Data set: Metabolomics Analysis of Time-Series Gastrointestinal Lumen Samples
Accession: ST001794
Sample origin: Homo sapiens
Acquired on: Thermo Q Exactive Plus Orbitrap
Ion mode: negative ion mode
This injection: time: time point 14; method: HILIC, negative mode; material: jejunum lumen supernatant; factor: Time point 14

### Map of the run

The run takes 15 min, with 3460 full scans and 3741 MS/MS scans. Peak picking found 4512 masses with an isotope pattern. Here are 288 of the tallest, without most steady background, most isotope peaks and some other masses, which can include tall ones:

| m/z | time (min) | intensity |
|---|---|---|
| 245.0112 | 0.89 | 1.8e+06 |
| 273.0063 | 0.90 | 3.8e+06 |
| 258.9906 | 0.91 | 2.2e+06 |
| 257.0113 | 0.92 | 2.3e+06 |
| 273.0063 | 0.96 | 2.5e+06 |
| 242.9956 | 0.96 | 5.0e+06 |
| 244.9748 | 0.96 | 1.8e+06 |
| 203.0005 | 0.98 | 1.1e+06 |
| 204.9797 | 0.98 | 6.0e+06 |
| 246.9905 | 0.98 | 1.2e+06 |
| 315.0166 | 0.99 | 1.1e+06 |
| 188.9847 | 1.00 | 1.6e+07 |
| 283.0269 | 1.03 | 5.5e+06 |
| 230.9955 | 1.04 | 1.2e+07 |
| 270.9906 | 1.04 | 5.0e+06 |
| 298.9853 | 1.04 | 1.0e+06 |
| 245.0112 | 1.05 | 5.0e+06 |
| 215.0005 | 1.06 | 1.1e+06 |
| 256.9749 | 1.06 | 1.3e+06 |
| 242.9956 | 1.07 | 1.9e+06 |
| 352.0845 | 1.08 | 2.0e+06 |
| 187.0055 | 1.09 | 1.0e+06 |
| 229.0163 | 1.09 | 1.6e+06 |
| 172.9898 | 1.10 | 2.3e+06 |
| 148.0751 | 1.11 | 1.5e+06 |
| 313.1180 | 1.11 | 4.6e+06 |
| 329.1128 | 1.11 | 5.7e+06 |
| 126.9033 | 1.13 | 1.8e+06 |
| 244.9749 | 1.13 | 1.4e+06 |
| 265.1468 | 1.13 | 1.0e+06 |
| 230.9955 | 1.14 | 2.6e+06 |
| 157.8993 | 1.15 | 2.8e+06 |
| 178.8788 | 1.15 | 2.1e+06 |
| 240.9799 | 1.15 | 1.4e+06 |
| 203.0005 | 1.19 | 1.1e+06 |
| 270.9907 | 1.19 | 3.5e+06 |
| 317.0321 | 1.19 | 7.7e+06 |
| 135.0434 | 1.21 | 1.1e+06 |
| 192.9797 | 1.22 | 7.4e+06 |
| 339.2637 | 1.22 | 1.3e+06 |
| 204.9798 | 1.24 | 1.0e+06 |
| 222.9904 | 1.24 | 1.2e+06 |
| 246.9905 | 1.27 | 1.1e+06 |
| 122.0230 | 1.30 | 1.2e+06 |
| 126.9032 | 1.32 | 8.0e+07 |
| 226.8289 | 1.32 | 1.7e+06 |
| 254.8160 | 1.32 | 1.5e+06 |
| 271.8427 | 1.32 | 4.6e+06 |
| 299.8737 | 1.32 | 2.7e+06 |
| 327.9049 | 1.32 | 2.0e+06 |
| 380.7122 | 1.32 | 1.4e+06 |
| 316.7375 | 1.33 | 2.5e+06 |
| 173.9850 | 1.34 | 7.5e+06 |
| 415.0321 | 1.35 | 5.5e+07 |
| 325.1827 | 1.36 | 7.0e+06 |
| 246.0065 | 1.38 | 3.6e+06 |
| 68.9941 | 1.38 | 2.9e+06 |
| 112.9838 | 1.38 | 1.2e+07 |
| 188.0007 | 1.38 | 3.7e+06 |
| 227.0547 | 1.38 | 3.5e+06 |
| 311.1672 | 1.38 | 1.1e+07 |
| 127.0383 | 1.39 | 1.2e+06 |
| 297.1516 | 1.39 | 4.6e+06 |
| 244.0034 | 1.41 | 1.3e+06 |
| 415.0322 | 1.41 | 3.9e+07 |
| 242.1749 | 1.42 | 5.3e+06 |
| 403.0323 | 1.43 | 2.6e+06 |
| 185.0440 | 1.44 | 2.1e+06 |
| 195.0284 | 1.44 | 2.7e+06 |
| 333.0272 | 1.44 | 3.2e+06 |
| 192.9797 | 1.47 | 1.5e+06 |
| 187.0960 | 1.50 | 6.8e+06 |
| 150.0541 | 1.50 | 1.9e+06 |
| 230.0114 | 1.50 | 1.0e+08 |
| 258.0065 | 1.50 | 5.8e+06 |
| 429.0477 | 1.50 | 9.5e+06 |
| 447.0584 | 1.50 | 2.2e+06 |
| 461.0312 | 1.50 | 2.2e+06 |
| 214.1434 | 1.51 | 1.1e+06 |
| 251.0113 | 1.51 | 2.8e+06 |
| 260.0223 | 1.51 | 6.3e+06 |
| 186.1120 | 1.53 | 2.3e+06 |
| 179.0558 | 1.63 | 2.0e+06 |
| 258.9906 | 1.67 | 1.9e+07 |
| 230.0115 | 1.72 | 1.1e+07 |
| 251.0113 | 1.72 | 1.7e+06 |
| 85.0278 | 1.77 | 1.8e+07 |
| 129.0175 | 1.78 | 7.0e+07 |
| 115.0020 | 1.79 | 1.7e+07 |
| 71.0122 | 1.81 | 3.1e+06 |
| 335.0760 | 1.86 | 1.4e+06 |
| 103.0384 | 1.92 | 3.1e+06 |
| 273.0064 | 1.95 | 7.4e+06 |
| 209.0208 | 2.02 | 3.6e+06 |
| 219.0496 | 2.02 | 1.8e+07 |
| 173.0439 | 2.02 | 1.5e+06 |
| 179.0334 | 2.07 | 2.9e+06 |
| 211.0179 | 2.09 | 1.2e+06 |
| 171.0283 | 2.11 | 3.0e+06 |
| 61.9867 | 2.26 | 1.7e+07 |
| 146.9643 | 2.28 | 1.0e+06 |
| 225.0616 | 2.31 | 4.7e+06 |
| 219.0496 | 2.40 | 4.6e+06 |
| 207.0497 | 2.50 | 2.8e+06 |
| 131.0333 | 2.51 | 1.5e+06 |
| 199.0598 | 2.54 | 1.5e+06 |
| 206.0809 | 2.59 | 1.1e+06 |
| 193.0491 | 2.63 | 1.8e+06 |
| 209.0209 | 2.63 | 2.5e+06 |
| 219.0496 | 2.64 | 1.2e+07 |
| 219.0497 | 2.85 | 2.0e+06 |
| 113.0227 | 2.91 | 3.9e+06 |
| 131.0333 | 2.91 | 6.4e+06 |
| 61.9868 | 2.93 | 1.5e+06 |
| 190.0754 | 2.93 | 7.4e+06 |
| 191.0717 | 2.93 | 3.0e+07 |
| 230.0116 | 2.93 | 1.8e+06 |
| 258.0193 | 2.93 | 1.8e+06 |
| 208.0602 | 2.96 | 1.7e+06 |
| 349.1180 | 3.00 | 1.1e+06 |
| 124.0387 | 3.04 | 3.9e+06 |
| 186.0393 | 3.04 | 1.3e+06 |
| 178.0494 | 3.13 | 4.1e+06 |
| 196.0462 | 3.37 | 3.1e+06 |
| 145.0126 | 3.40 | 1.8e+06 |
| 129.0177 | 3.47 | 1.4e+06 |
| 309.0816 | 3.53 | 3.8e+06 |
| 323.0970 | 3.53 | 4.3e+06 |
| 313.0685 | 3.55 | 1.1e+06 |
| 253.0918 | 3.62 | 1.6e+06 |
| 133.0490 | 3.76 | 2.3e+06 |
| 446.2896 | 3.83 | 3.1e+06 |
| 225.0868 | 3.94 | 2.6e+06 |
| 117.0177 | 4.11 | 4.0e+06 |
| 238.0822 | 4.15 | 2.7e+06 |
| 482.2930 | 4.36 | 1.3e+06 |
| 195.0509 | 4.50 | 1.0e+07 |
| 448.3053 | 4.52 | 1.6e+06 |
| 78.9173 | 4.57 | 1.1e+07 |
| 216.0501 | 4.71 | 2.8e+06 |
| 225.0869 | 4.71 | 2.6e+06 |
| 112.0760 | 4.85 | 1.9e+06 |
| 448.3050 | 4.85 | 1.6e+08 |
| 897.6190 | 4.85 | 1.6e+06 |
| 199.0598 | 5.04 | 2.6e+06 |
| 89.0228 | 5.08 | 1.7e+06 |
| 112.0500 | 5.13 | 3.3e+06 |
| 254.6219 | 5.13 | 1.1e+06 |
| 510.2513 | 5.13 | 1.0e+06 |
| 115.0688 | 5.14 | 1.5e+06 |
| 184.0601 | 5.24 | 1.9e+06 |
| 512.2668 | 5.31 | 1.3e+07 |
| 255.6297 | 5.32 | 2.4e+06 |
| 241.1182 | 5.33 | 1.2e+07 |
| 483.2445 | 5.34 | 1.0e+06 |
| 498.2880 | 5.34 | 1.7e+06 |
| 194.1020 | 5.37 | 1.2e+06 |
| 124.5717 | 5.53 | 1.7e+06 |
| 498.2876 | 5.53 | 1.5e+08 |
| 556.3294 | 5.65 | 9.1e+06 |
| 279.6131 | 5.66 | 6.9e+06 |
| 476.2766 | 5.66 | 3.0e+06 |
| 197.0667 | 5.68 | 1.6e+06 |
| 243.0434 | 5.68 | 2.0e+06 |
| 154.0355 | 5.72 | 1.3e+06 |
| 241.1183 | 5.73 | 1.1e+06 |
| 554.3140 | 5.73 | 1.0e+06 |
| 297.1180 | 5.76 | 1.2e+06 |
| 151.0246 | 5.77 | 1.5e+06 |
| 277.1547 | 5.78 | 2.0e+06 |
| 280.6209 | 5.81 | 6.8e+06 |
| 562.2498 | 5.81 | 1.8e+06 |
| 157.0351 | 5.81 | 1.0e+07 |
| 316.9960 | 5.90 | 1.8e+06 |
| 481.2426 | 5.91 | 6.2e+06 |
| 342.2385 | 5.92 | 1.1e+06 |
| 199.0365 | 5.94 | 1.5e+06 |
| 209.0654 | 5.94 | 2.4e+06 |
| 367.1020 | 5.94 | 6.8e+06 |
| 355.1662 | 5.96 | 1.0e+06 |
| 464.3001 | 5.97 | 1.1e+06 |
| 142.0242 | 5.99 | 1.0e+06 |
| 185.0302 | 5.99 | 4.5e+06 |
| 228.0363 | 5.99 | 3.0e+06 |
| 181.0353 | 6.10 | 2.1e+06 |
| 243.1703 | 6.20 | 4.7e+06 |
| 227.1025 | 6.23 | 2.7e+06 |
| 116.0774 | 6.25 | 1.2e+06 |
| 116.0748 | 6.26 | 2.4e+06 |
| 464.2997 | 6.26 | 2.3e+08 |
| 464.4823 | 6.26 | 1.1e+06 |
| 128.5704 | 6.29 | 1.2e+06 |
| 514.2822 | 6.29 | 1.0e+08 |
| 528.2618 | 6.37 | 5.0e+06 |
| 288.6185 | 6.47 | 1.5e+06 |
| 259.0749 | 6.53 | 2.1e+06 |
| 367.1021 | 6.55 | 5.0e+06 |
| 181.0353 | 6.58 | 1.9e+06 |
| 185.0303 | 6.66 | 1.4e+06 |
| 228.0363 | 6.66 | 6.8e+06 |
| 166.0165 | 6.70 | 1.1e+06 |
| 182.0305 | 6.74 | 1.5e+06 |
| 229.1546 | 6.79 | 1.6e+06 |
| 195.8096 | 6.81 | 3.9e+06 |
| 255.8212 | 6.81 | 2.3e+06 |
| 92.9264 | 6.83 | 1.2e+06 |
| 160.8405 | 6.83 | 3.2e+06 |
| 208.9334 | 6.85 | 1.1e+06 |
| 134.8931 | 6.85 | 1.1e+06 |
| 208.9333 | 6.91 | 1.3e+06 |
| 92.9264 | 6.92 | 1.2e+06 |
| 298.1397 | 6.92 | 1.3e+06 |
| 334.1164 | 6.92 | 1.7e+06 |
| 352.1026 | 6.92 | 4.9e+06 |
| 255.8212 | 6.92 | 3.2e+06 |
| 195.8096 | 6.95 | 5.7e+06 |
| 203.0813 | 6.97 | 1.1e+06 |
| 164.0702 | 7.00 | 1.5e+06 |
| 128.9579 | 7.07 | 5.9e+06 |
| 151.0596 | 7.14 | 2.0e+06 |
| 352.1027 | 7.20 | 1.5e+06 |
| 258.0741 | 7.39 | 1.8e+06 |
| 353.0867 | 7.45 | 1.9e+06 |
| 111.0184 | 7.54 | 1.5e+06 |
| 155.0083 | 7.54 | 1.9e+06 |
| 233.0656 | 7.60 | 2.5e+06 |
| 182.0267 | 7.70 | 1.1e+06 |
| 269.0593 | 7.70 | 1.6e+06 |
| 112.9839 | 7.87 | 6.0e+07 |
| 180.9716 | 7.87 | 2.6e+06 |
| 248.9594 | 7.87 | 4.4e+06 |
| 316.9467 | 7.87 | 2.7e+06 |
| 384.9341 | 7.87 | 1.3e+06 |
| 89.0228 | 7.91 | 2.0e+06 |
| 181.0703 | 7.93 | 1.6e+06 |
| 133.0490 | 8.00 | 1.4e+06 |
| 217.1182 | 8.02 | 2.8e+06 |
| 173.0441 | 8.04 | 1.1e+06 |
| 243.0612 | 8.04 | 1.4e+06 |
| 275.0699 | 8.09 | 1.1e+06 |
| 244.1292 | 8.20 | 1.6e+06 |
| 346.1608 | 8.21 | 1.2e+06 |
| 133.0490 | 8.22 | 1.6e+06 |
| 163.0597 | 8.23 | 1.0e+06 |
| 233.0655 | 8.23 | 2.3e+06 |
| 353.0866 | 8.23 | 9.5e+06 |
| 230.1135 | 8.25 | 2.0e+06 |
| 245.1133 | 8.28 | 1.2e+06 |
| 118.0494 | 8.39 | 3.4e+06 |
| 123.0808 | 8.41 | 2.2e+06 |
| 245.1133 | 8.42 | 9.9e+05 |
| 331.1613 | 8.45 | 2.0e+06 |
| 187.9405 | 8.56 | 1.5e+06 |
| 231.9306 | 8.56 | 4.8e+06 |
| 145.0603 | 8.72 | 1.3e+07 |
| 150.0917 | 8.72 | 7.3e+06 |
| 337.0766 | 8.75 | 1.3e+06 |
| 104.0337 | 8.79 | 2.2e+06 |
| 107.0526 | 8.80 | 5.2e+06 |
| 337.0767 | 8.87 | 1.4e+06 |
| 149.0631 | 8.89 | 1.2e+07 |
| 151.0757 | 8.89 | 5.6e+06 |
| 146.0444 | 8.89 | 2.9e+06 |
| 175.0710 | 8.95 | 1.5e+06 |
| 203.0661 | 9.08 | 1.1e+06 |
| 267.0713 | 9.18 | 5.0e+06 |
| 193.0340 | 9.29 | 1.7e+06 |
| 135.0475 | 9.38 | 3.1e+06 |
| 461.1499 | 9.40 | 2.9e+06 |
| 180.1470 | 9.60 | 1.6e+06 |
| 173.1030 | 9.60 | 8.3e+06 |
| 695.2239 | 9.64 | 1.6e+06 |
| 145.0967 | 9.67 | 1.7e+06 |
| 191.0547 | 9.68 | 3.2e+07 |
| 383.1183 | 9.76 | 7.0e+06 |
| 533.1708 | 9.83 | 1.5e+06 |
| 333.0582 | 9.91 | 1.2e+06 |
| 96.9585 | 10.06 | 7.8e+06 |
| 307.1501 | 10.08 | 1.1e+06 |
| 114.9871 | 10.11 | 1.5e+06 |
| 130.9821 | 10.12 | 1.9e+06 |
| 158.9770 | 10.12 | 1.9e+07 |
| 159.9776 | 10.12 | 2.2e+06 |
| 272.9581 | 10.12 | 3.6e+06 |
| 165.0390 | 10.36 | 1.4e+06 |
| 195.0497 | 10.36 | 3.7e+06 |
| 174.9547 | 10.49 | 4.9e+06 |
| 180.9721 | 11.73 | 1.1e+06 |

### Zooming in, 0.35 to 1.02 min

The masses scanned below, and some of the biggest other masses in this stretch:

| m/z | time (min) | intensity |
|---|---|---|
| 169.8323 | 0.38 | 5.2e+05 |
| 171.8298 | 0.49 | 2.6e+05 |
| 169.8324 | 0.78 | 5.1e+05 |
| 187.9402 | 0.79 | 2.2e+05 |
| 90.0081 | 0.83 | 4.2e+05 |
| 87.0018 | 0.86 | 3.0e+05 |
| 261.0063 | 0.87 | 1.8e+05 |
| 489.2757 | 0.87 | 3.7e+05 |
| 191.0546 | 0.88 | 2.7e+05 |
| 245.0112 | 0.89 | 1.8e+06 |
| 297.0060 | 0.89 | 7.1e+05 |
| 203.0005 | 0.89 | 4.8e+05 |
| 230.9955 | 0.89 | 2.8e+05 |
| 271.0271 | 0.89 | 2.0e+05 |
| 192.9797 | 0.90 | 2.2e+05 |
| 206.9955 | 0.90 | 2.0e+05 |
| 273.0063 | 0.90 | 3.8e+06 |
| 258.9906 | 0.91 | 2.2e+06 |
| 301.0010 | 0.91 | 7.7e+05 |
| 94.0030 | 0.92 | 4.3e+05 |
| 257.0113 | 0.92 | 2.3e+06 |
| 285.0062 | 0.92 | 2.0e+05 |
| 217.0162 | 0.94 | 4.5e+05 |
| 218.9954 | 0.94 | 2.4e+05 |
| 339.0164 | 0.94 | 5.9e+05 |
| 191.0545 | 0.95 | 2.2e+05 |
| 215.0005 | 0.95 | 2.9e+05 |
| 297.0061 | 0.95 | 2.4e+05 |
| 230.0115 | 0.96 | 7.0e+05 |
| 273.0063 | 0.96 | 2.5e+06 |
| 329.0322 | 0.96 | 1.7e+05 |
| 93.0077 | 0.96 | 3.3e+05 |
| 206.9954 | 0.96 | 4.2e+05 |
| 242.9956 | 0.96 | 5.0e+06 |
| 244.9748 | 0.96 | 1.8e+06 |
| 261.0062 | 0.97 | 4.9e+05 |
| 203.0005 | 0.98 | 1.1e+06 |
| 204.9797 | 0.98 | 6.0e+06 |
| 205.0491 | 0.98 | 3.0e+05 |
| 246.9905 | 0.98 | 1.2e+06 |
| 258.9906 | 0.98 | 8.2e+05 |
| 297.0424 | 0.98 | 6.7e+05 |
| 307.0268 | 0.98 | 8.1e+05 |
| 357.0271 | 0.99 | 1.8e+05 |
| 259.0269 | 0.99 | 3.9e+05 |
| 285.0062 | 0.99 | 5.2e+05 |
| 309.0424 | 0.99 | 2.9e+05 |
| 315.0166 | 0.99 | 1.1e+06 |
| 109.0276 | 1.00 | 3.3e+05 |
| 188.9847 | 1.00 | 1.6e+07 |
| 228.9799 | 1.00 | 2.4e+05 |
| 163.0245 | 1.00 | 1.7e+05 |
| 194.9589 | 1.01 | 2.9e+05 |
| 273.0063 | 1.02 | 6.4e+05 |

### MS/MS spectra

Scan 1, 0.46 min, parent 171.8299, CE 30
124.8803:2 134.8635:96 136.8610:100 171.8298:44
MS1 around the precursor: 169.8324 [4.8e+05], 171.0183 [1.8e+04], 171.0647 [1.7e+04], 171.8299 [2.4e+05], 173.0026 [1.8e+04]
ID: Reads as inorganic or metal-containing ion. Confidence 0.65.

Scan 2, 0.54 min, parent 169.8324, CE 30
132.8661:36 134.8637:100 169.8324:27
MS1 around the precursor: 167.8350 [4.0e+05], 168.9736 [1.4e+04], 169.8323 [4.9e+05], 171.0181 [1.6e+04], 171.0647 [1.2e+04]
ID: Reads as inorganic or metal-containing ion. A better scan would help confirm this. Confidence 0.77.

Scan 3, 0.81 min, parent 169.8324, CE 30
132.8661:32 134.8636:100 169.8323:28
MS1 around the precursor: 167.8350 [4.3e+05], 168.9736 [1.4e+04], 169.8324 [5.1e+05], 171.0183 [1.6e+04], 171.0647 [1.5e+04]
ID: Reads as inorganic or metal-containing ion. A better scan would help confirm this. Confidence 0.77.

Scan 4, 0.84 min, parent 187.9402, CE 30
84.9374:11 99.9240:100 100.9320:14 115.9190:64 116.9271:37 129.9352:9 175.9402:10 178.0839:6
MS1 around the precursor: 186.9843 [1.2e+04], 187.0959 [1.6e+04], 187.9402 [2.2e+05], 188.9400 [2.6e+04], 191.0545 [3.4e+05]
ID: Reads as inorganic or metal-containing ion. Confidence 0.80.

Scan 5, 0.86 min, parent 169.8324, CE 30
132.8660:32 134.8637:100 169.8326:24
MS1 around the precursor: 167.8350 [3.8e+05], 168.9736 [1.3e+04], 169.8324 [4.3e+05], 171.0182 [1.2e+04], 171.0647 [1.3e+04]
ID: Reads as inorganic or metal-containing ion. A better scan would help confirm this. Confidence 0.78.

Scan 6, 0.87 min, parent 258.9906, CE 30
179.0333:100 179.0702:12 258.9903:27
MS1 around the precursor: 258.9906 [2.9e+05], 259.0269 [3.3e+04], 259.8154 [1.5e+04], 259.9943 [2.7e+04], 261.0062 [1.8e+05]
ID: Likely formula C9H8O7S ([M-H]-, ion C9H7O7S-). Confidence 0.98.
Annotated peaks: 179.0333: C9H7O4- (SO3 lost); 258.9903: precursor
Candidates for C9H8O7S [M-H]-, with the chance of each: caffeic acid 3-sulfate, O=C(O)C=Cc1ccc(O)c(OS(=O)(=O)O)c1, p=17%; Caffeic acid 4-O-sulfate, O=C(O)C=Cc1ccc(OS(=O)(=O)O)c(O)c1, p=17%; something else, p=66%

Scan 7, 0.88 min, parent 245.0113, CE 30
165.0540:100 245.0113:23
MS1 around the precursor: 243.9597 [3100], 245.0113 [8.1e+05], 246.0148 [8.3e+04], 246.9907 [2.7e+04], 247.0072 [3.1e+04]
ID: Likely formula C9H10O6S ([M-H]-, ion C9H9O6S-). Confidence 0.99.
Annotated peaks: 165.0540: C9H9O3- (SO3 lost); 245.0113: precursor
Candidates for C9H10O6S [M-H]-, with the chance of each: Paeonol sulfate, COc1ccc(C(C)=O)c(OS(=O)(=O)O)c1, p=12%; something else, p=88%

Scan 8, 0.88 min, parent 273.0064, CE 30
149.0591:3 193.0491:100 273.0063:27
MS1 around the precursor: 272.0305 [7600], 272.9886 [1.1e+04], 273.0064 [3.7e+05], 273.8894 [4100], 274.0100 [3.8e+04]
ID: Likely formula C10H10O7S ([M-H]-, ion C10H9O7S-). Confidence 0.74.
Annotated peaks: 193.0491: C10H9O4- (SO3 lost); 273.0063: precursor

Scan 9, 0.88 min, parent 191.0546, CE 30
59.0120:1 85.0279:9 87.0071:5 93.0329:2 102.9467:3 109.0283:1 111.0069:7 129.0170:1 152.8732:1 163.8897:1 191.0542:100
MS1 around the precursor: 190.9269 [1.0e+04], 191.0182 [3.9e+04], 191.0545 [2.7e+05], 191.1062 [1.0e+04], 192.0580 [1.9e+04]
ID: Likely Quinic acid, O=C(O)C1(O)CC(O)C(O)C(O)C1 (C7H12O6, [M-H]-). Confidence 0.72. Class: Organooxygen compounds. A better scan would help confirm this.
Annotated peaks: 85.0279: C4H5O2-; 87.0071: C3H3O3-; 93.0329: C6H5O-; 109.0283: C6H5O2-; 111.0069: C5H3O3-; 129.0170: C5H5O4- (C2H6O2 lost); 191.0542: precursor
Candidates for C7H12O6 [M-H]-, with the chance of each: Quinic acid, O=C(O)C1(O)CC(O)C(O)C(O)C1, p=72%; something else, p=28%

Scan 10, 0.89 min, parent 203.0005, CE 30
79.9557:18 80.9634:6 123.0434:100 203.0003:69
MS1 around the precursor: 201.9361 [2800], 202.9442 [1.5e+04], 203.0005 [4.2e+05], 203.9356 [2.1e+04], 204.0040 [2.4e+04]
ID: Likely formula C7H8O5S ([M-H]-, ion C7H7O5S-). Confidence 1.00. Class: Organic sulfuric acids and derivatives.
Annotated peaks: 80.9634: HO3S-; 123.0434: C7H7O2- (SO3 lost); 203.0003: precursor

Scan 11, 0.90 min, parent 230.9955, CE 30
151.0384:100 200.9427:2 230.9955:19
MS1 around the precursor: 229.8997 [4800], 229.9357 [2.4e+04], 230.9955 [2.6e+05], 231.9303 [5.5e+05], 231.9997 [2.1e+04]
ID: Tentative composition C8H7O6S-. Confidence 0.71.
Annotated peaks: 151.0384: C8H7O3- (SO3 lost); 230.9955: precursor
Candidates for C8H8O6S [M-H]-, with the chance of each: 2,4-Dihydroxyacetophenone 5-sulfate, CC(=O)c1ccc(O)cc1OS(=O)(=O)O, p=11%; something else, p=89%

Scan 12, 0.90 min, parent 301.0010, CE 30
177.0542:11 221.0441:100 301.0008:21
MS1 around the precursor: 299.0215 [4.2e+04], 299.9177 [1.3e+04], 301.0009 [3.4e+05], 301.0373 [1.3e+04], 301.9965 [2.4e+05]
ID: Likely formula C11H10O8S ([M-H]-, ion C11H9O8S-). Confidence 0.86.
Annotated peaks: 177.0542: C10H9O3-; 221.0441: C11H9O5- (SO3 lost); 301.0008: precursor

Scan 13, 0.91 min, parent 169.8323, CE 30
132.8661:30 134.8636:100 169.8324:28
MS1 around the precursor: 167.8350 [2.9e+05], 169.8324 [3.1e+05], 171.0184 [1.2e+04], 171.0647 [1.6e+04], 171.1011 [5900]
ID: Reads as inorganic or metal-containing ion. A better scan would help confirm this. Confidence 0.78.

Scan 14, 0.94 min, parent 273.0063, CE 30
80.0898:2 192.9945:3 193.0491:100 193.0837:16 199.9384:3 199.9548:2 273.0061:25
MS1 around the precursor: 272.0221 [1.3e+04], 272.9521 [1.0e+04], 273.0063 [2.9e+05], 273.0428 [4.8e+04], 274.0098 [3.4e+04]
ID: Likely formula C10H10O7S ([M-H]-, ion C10H9O7S-). Confidence 0.74.
Annotated peaks: 193.0491: C10H9O4- (SO3 lost); 273.0061: precursor

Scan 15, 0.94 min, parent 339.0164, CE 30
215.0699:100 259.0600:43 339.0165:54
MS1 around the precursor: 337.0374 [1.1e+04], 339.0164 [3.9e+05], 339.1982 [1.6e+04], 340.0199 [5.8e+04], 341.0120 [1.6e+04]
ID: Likely formula C14H12O8S ([M-H]-, ion C14H11O8S-). Confidence 0.92.
Annotated peaks: 215.0699: C13H11O3-; 259.0600: C14H11O5- (SO3 lost); 339.0165: precursor
Candidates for C14H12O8S [M-H]-, with the chance of each: CC1Cc2cc3cc(OS(=O)(=O)O)cc(O)c3c(O)c2C(=O)O1 (in silico), p=9%; CC(=O)c1c(C)cc2cc(C(=O)O)cc(OS(=O)(=O)O)c2c1O (in silico), p=4%; CC1Cc2cc3cc(O)cc(OS(=O)(=O)O)c3c(O)c2C(=O)O1 (in silico), p=4%; something else, p=83%

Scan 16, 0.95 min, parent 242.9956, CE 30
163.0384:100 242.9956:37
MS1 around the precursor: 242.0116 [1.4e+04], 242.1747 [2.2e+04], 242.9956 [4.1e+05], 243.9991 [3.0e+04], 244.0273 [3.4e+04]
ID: Likely formula C9H8O6S ([M-H]-, ion C9H7O6S-). Confidence 0.86.
Annotated peaks: 163.0384: C9H7O3- (SO3 lost); 242.9956: precursor

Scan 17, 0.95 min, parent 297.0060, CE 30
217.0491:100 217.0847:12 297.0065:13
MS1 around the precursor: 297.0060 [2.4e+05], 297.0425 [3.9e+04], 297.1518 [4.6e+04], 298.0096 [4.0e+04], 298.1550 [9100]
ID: Likely formula C12H10O7S ([M-H]-, ion C12H9O7S-). Confidence 0.77.
Annotated peaks: 217.0491: C12H9O4- (SO3 lost); 297.0065: precursor

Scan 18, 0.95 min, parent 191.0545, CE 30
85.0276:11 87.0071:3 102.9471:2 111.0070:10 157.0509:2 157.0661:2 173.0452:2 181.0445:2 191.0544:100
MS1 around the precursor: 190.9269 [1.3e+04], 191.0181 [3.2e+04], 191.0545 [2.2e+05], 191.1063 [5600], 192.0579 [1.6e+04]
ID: Ion formula C7H11O6-; adduct and structure open. Confidence 1.00. Class: Organooxygen compounds.
Annotated peaks: 85.0276: C4H5O2-; 87.0071: C3H3O3-; 111.0070: C5H3O3-; 191.0544: precursor

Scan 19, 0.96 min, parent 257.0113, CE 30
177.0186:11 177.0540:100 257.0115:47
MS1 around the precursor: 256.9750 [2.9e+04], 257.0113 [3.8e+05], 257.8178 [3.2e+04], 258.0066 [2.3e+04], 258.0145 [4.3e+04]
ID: Likely formula C10H10O6S ([M-H]-, ion C10H9O6S-). Confidence 0.77.
Annotated peaks: 177.0186: C9H5O4- (CH4O2S lost); 177.0540: C10H9O3- (SO3 lost); 257.0115: precursor

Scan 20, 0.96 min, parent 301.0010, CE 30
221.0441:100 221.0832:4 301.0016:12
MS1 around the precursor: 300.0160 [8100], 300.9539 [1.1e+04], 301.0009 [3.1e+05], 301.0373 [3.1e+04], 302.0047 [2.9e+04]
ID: Tentative composition C11H9O8S-. Confidence 0.82.
Annotated peaks: 221.0441: C11H9O5- (SO3 lost); 301.0016: precursor

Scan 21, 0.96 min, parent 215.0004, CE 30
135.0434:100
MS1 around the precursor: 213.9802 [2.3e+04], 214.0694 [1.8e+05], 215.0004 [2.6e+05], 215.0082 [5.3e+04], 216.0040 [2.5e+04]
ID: Tentative composition C8H7O5S-. Confidence 0.54.
Annotated peaks: 135.0434: C8H7O2- (SO3 lost)
Candidates for C8H8O5S [M-H]-, with the chance of each: 4-acetylphenyl hydrogen sulfate, CC(=O)c1ccc(OS(=O)(=O)O)cc1, p=12%; 3-acetylphenol sulfate, CC(=O)c1cccc(OS(=O)(=O)O)c1, p=3%; 3-formyl-4-hydroxy-5-methylbenzenesulfonic acid, Cc1cc(S(=O)(=O)O)cc(C=O)c1O, p=3%; something else, p=82%

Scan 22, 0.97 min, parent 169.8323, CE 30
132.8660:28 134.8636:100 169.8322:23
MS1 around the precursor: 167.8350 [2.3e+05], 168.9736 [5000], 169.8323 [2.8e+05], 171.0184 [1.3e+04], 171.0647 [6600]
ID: Reads as inorganic or metal-containing ion. Confidence 0.65.

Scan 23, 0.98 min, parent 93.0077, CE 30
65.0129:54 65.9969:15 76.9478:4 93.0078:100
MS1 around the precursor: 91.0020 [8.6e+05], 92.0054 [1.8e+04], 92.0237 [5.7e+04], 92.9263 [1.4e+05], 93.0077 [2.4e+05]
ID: Likely formula C4H2N2O ([M-H]-, ion C4HN2O-). Confidence 0.77.
Annotated peaks: 65.0129: C3HN2- (CO lost); 65.9969: C3NO- (HCN lost); 93.0078: precursor

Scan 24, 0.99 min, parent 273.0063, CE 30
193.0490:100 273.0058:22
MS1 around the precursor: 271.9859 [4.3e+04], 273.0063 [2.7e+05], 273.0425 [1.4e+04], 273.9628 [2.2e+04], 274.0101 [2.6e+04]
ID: Likely formula C10H10O7S ([M-H]-, ion C10H9O7S-). Confidence 0.74.
Annotated peaks: 193.0490: C10H9O4- (SO3 lost); 273.0058: precursor

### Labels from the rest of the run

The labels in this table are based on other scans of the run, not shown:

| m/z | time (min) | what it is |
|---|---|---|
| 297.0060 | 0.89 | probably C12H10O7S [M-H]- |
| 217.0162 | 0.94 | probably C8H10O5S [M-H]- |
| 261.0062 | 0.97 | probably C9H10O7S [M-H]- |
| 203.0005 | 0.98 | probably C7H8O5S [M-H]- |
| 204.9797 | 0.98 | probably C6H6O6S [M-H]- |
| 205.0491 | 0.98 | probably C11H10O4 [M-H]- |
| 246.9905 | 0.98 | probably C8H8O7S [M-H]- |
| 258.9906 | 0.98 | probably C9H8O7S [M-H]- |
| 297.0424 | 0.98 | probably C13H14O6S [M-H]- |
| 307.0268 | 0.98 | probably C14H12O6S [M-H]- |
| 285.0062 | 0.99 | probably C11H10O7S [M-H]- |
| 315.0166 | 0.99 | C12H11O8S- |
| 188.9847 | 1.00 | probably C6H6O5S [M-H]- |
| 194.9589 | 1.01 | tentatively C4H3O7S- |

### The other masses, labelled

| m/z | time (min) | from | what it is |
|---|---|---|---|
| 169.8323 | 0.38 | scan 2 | probably an inorganic or metal-containing ion |
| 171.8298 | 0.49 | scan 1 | probably an inorganic or metal-containing ion |
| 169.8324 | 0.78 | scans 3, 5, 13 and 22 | probably an inorganic or metal-containing ion |
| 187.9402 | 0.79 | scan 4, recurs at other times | probably an inorganic or metal-containing ion (perhaps background, or a peak's tail) |
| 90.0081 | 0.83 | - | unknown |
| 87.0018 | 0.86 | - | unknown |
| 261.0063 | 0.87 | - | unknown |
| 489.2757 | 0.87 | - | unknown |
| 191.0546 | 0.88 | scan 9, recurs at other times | likely Quinic acid, C7H12O6 [M-H]- (perhaps background, or a peak's tail) |
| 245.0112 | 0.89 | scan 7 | probably C9H10O6S [M-H]- |
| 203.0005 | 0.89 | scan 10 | probably C7H8O5S [M-H]- |
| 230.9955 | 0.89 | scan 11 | tentatively C8H7O6S- |
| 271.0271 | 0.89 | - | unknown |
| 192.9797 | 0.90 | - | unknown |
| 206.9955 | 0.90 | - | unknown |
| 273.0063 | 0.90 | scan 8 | probably C10H10O7S [M-H]- |
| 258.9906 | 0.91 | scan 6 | probably C9H8O7S [M-H]- |
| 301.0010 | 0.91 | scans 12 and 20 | probably C11H10O8S [M-H]- |
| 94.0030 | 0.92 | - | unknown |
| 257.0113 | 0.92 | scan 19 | probably C10H10O6S [M-H]- |
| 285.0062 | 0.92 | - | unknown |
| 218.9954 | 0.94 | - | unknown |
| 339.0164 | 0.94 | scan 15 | probably C14H12O8S [M-H]- |
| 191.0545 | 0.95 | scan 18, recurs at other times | C7H11O6- (perhaps background, or a peak's tail) |
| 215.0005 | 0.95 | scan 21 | tentatively C8H7O5S- |
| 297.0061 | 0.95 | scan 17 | probably C12H10O7S [M-H]- |
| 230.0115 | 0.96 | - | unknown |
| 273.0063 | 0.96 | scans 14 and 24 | probably C10H10O7S [M-H]- |
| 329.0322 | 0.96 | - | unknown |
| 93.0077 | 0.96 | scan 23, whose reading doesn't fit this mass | unknown |
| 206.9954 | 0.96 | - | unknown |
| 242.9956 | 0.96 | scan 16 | probably C9H8O6S [M-H]- |
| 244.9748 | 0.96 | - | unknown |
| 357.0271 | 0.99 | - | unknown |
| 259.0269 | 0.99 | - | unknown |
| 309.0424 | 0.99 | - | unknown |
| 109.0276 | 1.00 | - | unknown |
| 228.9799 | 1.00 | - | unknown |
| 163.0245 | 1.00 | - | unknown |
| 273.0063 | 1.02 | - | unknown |